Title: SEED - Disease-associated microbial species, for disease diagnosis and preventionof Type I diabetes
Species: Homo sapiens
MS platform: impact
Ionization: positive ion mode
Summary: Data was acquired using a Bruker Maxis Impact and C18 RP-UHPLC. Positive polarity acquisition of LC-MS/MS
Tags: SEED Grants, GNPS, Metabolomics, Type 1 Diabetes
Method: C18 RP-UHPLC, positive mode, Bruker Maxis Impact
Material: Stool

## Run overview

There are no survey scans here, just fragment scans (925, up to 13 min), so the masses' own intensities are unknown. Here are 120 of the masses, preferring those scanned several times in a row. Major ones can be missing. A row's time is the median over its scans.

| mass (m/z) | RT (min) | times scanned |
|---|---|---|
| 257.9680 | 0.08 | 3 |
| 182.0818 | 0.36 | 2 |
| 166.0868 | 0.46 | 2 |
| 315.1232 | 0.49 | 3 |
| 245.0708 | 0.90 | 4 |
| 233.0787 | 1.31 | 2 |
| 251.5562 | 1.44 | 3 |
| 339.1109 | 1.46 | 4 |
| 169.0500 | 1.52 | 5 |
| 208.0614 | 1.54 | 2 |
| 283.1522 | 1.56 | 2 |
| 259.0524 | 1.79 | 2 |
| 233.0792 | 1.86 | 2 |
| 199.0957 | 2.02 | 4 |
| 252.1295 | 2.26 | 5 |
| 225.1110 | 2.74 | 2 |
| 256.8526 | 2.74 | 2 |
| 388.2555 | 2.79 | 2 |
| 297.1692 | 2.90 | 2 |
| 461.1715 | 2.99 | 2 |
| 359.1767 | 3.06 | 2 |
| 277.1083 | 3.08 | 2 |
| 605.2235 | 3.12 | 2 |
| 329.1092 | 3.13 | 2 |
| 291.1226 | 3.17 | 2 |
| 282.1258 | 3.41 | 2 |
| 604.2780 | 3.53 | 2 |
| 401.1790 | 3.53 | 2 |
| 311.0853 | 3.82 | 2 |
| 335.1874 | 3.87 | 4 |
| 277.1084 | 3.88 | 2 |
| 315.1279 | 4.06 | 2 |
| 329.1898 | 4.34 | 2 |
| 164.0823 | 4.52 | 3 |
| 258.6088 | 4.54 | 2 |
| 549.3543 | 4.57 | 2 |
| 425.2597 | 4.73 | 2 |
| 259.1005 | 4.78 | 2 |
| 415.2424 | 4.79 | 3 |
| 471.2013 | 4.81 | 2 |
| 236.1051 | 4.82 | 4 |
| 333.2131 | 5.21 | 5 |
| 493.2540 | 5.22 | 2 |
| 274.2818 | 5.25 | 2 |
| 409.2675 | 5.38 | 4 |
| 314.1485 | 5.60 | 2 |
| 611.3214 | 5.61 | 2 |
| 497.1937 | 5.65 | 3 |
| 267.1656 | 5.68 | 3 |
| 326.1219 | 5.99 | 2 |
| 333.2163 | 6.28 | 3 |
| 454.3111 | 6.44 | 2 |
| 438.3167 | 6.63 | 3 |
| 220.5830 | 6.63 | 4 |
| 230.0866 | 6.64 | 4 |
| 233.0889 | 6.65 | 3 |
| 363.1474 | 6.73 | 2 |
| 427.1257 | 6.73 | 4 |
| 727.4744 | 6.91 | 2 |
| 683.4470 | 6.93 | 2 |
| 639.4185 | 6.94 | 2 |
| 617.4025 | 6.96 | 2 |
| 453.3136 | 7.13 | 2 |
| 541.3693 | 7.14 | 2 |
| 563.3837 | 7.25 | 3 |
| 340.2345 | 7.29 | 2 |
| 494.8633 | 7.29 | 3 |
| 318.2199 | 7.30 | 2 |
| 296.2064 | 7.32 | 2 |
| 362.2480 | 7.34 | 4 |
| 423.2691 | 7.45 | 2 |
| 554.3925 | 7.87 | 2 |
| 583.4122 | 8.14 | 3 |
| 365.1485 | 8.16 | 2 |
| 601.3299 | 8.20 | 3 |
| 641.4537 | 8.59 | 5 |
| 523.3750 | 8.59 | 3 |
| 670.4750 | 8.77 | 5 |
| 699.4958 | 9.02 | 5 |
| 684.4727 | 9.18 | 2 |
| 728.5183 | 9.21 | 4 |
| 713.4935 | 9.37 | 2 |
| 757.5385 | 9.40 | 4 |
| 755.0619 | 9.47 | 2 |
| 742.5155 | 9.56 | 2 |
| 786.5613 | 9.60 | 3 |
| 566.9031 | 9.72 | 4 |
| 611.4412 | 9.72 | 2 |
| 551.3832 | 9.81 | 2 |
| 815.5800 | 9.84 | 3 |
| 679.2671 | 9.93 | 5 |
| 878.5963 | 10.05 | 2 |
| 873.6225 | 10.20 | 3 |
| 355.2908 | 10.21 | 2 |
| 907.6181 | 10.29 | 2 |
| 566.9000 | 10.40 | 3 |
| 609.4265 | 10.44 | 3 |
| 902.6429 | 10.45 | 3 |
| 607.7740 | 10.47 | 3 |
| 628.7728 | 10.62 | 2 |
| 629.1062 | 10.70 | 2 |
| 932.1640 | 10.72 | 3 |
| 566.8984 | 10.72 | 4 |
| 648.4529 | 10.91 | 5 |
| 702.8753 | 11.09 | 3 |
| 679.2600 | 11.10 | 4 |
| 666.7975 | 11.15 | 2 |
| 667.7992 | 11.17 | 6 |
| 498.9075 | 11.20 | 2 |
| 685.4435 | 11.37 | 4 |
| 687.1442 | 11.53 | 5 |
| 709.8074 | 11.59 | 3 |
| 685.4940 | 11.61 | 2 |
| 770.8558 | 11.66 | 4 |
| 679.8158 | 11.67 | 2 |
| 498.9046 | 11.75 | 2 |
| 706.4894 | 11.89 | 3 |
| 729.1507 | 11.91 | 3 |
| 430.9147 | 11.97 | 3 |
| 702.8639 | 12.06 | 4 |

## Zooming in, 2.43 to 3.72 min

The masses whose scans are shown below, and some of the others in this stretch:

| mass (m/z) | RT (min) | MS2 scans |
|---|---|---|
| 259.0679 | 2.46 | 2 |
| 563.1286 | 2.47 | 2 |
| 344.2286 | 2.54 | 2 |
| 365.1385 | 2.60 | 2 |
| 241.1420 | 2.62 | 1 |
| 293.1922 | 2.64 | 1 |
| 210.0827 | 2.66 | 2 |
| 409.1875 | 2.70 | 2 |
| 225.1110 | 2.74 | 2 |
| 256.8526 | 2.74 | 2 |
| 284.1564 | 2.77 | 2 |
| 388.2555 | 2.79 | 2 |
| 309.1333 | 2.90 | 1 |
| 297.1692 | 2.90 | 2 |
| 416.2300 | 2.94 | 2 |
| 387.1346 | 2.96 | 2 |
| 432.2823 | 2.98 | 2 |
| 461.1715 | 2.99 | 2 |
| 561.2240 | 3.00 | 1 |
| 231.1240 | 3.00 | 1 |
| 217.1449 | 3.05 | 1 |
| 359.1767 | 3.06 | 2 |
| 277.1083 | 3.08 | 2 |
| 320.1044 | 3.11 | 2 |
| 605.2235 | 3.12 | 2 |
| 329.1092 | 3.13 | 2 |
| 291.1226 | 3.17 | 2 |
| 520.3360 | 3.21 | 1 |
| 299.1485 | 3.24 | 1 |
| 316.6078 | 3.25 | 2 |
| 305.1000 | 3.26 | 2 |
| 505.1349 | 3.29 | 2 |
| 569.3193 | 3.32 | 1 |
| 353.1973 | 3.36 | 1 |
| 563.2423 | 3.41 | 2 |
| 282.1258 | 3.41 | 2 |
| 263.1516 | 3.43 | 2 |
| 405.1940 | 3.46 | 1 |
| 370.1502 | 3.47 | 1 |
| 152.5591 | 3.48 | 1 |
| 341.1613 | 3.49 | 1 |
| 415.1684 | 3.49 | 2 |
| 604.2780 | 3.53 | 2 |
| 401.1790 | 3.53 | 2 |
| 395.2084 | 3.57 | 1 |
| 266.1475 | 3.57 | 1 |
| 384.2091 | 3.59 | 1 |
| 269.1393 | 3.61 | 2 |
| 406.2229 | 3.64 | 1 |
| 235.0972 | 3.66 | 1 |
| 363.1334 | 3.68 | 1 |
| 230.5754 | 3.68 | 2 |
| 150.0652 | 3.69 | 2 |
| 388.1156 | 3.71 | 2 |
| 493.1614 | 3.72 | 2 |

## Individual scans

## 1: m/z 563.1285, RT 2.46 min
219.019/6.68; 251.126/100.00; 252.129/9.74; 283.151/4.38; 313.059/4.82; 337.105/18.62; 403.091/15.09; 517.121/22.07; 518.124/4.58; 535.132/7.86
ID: Precursor loses CH2O2 to 517.121. Tentative formulas, best first: C28H23N2O11+, score 0.14. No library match.

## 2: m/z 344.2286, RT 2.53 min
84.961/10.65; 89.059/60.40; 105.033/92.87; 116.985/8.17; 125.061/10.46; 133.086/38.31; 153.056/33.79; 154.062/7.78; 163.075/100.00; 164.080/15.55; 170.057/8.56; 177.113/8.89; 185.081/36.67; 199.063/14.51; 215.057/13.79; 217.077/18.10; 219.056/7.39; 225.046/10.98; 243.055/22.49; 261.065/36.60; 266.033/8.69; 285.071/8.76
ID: Peaks explained: 163.075 C10H11O2+, 105.033 C7H5O+, 89.059 C4H9O2+. [M+NH4]+ of C14H30O8, probably heptaethylene glycol, OCCOCCOCCOCCOCCOCCOCCO. (p = 0.72).
Structure candidates for C14H30O8 [M+NH4]+, most likely first:
- 72% heptaethylene glycol, OCCOCCOCCOCCOCCOCCOCCO
- 28% none of these

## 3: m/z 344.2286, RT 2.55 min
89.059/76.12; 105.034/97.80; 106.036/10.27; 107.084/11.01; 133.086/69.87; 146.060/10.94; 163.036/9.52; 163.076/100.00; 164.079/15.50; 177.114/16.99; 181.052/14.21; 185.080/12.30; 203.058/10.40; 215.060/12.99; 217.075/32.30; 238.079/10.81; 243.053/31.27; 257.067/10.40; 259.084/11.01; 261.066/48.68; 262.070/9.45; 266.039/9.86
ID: Fragment formulas: 163.076 C10H11O2+, 133.086 C6H13O3+, 105.034 C7H5O+, 89.059 C4H9O2+. [M+NH4]+ of C14H30O8, probably heptaethylene glycol, OCCOCCOCCOCCOCCOCCOCCO. (p = 0.72).
Structure candidates for C14H30O8 [M+NH4]+, most likely first:
- 72% heptaethylene glycol, OCCOCCOCCOCCOCCOCCOCCO
- 28% none of these

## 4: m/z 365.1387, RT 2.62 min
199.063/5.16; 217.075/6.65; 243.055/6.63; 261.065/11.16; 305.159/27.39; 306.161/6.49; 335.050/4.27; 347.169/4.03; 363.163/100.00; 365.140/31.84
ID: Ion formula probably C20H22NaO5+. Another ion of the same compound would help confirm this. Some main peaks are unassigned, so the spectrum may be mixed.

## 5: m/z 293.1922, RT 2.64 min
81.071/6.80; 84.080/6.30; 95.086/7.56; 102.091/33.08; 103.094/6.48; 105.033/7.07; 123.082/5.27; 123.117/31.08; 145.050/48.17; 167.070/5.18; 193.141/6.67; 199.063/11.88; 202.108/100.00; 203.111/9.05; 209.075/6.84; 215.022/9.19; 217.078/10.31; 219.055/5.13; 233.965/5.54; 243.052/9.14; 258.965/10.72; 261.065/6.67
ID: Fragments with one fitting formula: 95.086 C7H11+, 84.080 C5H10N+, 81.071 C6H9+. Formula: undetermined. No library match.

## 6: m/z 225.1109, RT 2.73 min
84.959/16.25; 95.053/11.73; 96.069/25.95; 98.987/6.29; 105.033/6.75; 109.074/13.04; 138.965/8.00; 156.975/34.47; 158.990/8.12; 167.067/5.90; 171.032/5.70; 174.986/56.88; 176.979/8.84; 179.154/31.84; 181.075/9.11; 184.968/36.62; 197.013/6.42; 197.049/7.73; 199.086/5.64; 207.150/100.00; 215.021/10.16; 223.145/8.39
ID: Ion formula probably C10H18NaO4+. A better scan would help confirm this. Some main peaks are unassigned, so the spectrum may be mixed.

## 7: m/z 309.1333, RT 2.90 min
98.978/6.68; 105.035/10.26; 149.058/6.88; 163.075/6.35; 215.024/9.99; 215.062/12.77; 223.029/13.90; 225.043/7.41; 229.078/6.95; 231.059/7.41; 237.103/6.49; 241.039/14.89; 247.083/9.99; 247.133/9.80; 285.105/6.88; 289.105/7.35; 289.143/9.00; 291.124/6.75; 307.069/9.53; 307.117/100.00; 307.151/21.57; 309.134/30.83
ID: Tentative formulas, best first: C17H17N4O2+, score 0.12. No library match.

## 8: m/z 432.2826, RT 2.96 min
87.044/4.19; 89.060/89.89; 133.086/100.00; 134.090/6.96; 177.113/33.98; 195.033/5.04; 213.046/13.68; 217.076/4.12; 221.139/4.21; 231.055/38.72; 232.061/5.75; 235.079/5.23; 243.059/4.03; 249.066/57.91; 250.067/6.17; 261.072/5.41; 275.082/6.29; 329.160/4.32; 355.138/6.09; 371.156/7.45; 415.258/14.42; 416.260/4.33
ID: Precursor loses NH3 to 415.258. Fragments: 177.113 C8H17O4+, 133.086 C6H13O3+, 89.060 C4H9O2+. [M+NH4]+ of C18H38O10, probably Nonaethylene glycol, OCCOCCOCCOCCOCCOCCOCCOCCOCCO. (p = 0.86).
Structure candidates for C18H38O10 [M+NH4]+, most likely first:
- 86% Nonaethylene glycol, OCCOCCOCCOCCOCCOCCOCCOCCOCCO
- 14% none of these

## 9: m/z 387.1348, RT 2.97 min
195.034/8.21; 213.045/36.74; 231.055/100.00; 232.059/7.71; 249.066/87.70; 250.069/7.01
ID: Tentative formulas, best first: C20H20FN2O5+, score 0.09. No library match.

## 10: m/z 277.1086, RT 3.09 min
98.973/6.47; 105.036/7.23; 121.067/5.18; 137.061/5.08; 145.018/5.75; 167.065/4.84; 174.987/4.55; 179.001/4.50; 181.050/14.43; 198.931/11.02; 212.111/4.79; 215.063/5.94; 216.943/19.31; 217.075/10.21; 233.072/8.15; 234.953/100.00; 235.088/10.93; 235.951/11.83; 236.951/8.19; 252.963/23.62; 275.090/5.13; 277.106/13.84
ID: Ion formula probably C15H17O5+. A better scan would help confirm this. Some main peaks are unassigned, so the spectrum may be mixed.

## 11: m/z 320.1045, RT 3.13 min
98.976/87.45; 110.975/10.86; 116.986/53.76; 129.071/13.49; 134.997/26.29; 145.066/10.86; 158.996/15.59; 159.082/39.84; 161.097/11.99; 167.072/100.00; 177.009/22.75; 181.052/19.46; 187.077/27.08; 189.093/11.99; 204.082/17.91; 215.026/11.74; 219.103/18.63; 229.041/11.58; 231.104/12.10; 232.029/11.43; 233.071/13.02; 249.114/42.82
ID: Precursor loses C3H9NO2 to 229.041. Tentative formulas, best first: C10H23KN3O4S+, score 0.11. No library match.

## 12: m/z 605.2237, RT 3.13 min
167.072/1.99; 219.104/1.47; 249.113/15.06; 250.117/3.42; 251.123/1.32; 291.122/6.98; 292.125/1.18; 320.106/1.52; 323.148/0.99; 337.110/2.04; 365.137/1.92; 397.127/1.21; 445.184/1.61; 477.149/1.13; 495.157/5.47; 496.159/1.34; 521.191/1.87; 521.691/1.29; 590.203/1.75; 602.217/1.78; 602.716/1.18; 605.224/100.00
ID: Fragment formulas: 365.137 C20H22NaO5+, 249.113 C14H17O4+, 219.104 C13H15O3+, 167.072 C9H11O3+. [M+Na]+ of C28H38O13; probably Lyoniresinol 9'-glucoside, COc1cc(C2c3c(cc(OC)c(O)c3OC)CC(CO)C2COC2OC(CO)C(O)C(O)C2O)cc(OC)c1O or a near isomer. (p = 0.81).
Structure candidates for C28H38O13 [M+Na]+, most likely first:
- 45% Lyoniresinol 9'-glucoside, COc1cc(C2c3c(cc(OC)c(O)c3OC)CC(CO)C2COC2OC(CO)C(O)C(O)C2O)cc(OC)c1O
- 12% Lyoniresinol 9-glucoside, COc1cc(C2c3c(cc(OC)c(O)c3OC)CC(COC3OC(CO)C(O)C(O)C3O)C2CO)cc(OC)c1O
- 10% COc1cc(C2c3c(cc(OC)c(OC)c3O)CC(CO)C2COC2OC(CO)C(O)C(O)C2O)cc(OC)c1O
- 7% COc1cc(C2c3cc(OC)c(OC4OC(CO)C(O)C(O)C4O)c(OC)c3CC(CO)C2CO)cc(OC)c1O
- 7% COc1cc(C2c3cc(OC)c(O)c(OC)c3CC(CO)C2COC2OC(CO)C(O)C(O)C2O)cc(OC)c1O
- 19% none of these

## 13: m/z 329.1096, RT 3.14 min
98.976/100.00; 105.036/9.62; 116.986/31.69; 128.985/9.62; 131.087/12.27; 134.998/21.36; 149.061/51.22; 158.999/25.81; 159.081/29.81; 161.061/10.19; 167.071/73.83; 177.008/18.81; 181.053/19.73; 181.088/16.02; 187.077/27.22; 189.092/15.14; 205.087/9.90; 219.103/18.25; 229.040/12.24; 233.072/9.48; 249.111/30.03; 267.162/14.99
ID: Reads as calcium adduct ion (CaC18H20NONa+). (p = 0.55)

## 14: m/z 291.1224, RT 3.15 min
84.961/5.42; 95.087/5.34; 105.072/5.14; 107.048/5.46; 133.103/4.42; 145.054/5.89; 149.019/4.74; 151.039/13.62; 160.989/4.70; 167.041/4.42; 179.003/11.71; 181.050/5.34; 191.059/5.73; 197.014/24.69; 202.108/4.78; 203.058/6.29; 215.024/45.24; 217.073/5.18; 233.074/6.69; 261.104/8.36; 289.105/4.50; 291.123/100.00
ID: Fragments with one fitting formula: 95.087 C7H11+. Formula: undetermined. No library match.

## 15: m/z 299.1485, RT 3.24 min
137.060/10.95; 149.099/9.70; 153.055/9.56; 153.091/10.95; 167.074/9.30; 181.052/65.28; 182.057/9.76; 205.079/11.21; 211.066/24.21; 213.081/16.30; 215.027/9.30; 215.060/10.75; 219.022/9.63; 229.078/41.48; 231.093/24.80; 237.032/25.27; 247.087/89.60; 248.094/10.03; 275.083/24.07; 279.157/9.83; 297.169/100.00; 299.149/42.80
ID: Precursor loses C6H10O4 to 153.091. Formula: undetermined. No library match.

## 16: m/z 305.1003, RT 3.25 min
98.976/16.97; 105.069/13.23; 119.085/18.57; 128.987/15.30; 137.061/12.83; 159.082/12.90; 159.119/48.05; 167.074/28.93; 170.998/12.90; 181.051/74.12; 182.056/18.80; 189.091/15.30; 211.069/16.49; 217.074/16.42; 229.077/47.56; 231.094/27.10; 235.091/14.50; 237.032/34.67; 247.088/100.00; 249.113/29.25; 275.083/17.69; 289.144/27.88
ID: Formula: undetermined. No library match.

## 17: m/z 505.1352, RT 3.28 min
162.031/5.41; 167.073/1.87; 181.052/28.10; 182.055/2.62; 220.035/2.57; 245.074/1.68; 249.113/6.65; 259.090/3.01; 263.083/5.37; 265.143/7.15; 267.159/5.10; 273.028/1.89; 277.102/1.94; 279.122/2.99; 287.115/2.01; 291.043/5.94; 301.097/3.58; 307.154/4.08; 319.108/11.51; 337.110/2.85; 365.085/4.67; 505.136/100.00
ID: Assigned ions: 365.085 C17H17O9+, 287.115 C13H19O7+, 279.122 C15H19O5+, 277.102 C22H13+, 249.113 C14H17O4+. Ion formula probably C24H25O12+.

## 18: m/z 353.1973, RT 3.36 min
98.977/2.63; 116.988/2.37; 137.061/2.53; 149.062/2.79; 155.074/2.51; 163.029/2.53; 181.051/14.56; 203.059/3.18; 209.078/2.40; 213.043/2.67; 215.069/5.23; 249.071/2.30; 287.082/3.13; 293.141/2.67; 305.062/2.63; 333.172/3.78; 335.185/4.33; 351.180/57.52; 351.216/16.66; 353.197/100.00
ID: Tentative formulas, best first: C20H25N4O2+, score 0.42. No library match.

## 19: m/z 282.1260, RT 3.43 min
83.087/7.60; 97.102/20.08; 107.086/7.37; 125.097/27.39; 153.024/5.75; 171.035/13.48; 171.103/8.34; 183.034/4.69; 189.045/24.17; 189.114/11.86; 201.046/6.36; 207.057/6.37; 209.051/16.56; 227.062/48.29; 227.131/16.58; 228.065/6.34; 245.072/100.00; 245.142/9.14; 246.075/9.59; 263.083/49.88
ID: Fragments with one fitting formula: 107.086 C8H11+, 97.102 C7H13+, 83.087 C6H11+. Formula: undetermined. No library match.

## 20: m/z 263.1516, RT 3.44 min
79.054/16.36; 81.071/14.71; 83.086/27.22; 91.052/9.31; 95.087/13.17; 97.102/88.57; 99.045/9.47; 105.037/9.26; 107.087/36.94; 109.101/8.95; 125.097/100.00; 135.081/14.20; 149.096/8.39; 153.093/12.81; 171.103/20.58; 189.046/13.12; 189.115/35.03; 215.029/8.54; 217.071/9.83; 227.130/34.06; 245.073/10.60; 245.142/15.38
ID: Precursor loses H2O to 245.142, 2 H2O to 227.130, C6H12O6 to 83.086. A weak lead: MG 9:1;O2, C12H22O6, [M+H]+. A better scan would help confirm this. (p = 0.70)

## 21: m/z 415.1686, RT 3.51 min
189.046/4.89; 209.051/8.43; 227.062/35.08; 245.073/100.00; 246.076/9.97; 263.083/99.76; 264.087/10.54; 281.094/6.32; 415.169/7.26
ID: Tentative formulas, best first: C22H27N2O4S+, score 0.52. The first would be C22H26N2O4S as [M+H]+. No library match.

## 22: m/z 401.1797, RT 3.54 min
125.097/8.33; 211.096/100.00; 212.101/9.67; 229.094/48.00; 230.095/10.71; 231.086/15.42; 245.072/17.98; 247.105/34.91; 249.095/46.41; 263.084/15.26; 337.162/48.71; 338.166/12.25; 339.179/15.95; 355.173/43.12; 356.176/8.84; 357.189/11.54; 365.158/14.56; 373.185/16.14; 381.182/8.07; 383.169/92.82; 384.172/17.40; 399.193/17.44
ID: Precursor loses H2O to 383.169, CO to 373.185, CH2O2 to 355.173, CH2O2 + H2O to 337.162. Ion formula probably C17H30NaO9+. A better scan would help confirm this. (p = 0.69)

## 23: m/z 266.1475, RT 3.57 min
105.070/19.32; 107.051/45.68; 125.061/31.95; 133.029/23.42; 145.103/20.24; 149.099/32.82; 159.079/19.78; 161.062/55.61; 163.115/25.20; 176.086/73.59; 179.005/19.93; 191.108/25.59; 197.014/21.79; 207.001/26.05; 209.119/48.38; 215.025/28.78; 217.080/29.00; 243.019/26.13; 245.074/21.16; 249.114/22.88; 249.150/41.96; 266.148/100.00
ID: Ion formula probably C15H21O4+. The selected precursor is its M+1 isotope peak. (p = 0.60)

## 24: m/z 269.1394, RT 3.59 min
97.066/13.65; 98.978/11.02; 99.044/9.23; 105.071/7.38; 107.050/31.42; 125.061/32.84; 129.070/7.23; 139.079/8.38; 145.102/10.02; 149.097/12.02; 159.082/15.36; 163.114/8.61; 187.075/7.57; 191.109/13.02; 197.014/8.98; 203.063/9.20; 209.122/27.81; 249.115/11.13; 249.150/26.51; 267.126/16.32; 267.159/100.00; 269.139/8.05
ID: Ion formula probably C12H22NaO5+. Another ion of the same compound would help confirm this. Some main peaks are unassigned, so the spectrum may be mixed.

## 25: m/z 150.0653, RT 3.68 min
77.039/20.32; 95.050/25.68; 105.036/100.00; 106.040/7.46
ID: Ion formula probably C7H8N3O+. A better scan would help confirm this. Some main peaks are unassigned, so the spectrum may be mixed.

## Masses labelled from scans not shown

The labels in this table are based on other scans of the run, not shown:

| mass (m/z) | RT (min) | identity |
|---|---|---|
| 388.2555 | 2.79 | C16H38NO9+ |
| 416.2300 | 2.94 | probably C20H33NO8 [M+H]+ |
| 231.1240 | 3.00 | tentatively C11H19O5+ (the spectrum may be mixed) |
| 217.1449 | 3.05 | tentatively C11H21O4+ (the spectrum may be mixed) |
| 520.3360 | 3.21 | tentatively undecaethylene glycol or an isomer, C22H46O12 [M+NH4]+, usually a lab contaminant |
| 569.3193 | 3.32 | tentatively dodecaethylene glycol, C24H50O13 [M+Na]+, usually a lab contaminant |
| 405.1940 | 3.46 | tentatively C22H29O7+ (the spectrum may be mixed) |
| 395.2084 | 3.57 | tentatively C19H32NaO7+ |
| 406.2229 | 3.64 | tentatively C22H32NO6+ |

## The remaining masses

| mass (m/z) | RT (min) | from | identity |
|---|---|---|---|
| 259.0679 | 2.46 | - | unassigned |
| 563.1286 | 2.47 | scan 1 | unassigned |
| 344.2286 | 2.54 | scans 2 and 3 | likely heptaethylene glycol, C14H30O8 [M+NH4]+, usually a lab contaminant |
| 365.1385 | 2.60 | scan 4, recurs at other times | tentatively C20H22NaO5+ (the spectrum may be mixed) (perhaps background, or a peak's tail) |
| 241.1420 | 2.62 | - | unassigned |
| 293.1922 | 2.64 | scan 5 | unassigned |
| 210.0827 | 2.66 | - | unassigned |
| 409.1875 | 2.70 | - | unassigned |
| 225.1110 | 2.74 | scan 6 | tentatively C10H18NaO4+ (the spectrum may be mixed) |
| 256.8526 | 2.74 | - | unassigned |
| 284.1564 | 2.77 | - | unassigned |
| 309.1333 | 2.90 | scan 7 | unassigned |
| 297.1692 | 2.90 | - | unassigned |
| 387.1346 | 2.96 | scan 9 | unassigned |
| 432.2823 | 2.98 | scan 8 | likely Nonaethylene glycol, C18H38O10 [M+NH4]+, usually a lab contaminant |
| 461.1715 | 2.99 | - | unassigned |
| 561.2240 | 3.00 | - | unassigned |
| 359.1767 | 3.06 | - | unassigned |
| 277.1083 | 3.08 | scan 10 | tentatively C15H17O5+ (the spectrum may be mixed) |
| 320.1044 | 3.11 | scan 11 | unassigned |
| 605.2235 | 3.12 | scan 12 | likely Lyoniresinol 9'-glucoside or an isomer, C28H38O13 [M+Na]+ |
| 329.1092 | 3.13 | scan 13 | probably a calcium adduct ion |
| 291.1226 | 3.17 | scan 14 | unassigned |
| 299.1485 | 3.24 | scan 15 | unassigned |
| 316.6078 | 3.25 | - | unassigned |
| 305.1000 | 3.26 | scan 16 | unassigned |
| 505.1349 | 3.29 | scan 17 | tentatively C24H25O12+ |
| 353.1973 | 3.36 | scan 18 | unassigned |
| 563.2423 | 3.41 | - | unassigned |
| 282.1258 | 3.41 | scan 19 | unassigned |
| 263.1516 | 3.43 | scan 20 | tentatively MG 9:1;O2, C12H22O6 [M+H]+ |
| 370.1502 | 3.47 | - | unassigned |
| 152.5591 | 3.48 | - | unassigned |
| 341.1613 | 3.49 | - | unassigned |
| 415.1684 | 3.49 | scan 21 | unassigned |
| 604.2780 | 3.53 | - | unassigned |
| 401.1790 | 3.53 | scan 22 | tentatively C17H30NaO9+ |
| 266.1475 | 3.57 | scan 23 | perhaps an isotope peak of C15H21O4+ |
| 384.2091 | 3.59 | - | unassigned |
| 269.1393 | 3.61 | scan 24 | tentatively C12H22NaO5+ (the spectrum may be mixed) |
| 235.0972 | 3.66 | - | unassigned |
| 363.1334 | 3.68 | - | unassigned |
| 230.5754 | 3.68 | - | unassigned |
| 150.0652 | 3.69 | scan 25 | tentatively C7H8N3O+ (the spectrum may be mixed) |
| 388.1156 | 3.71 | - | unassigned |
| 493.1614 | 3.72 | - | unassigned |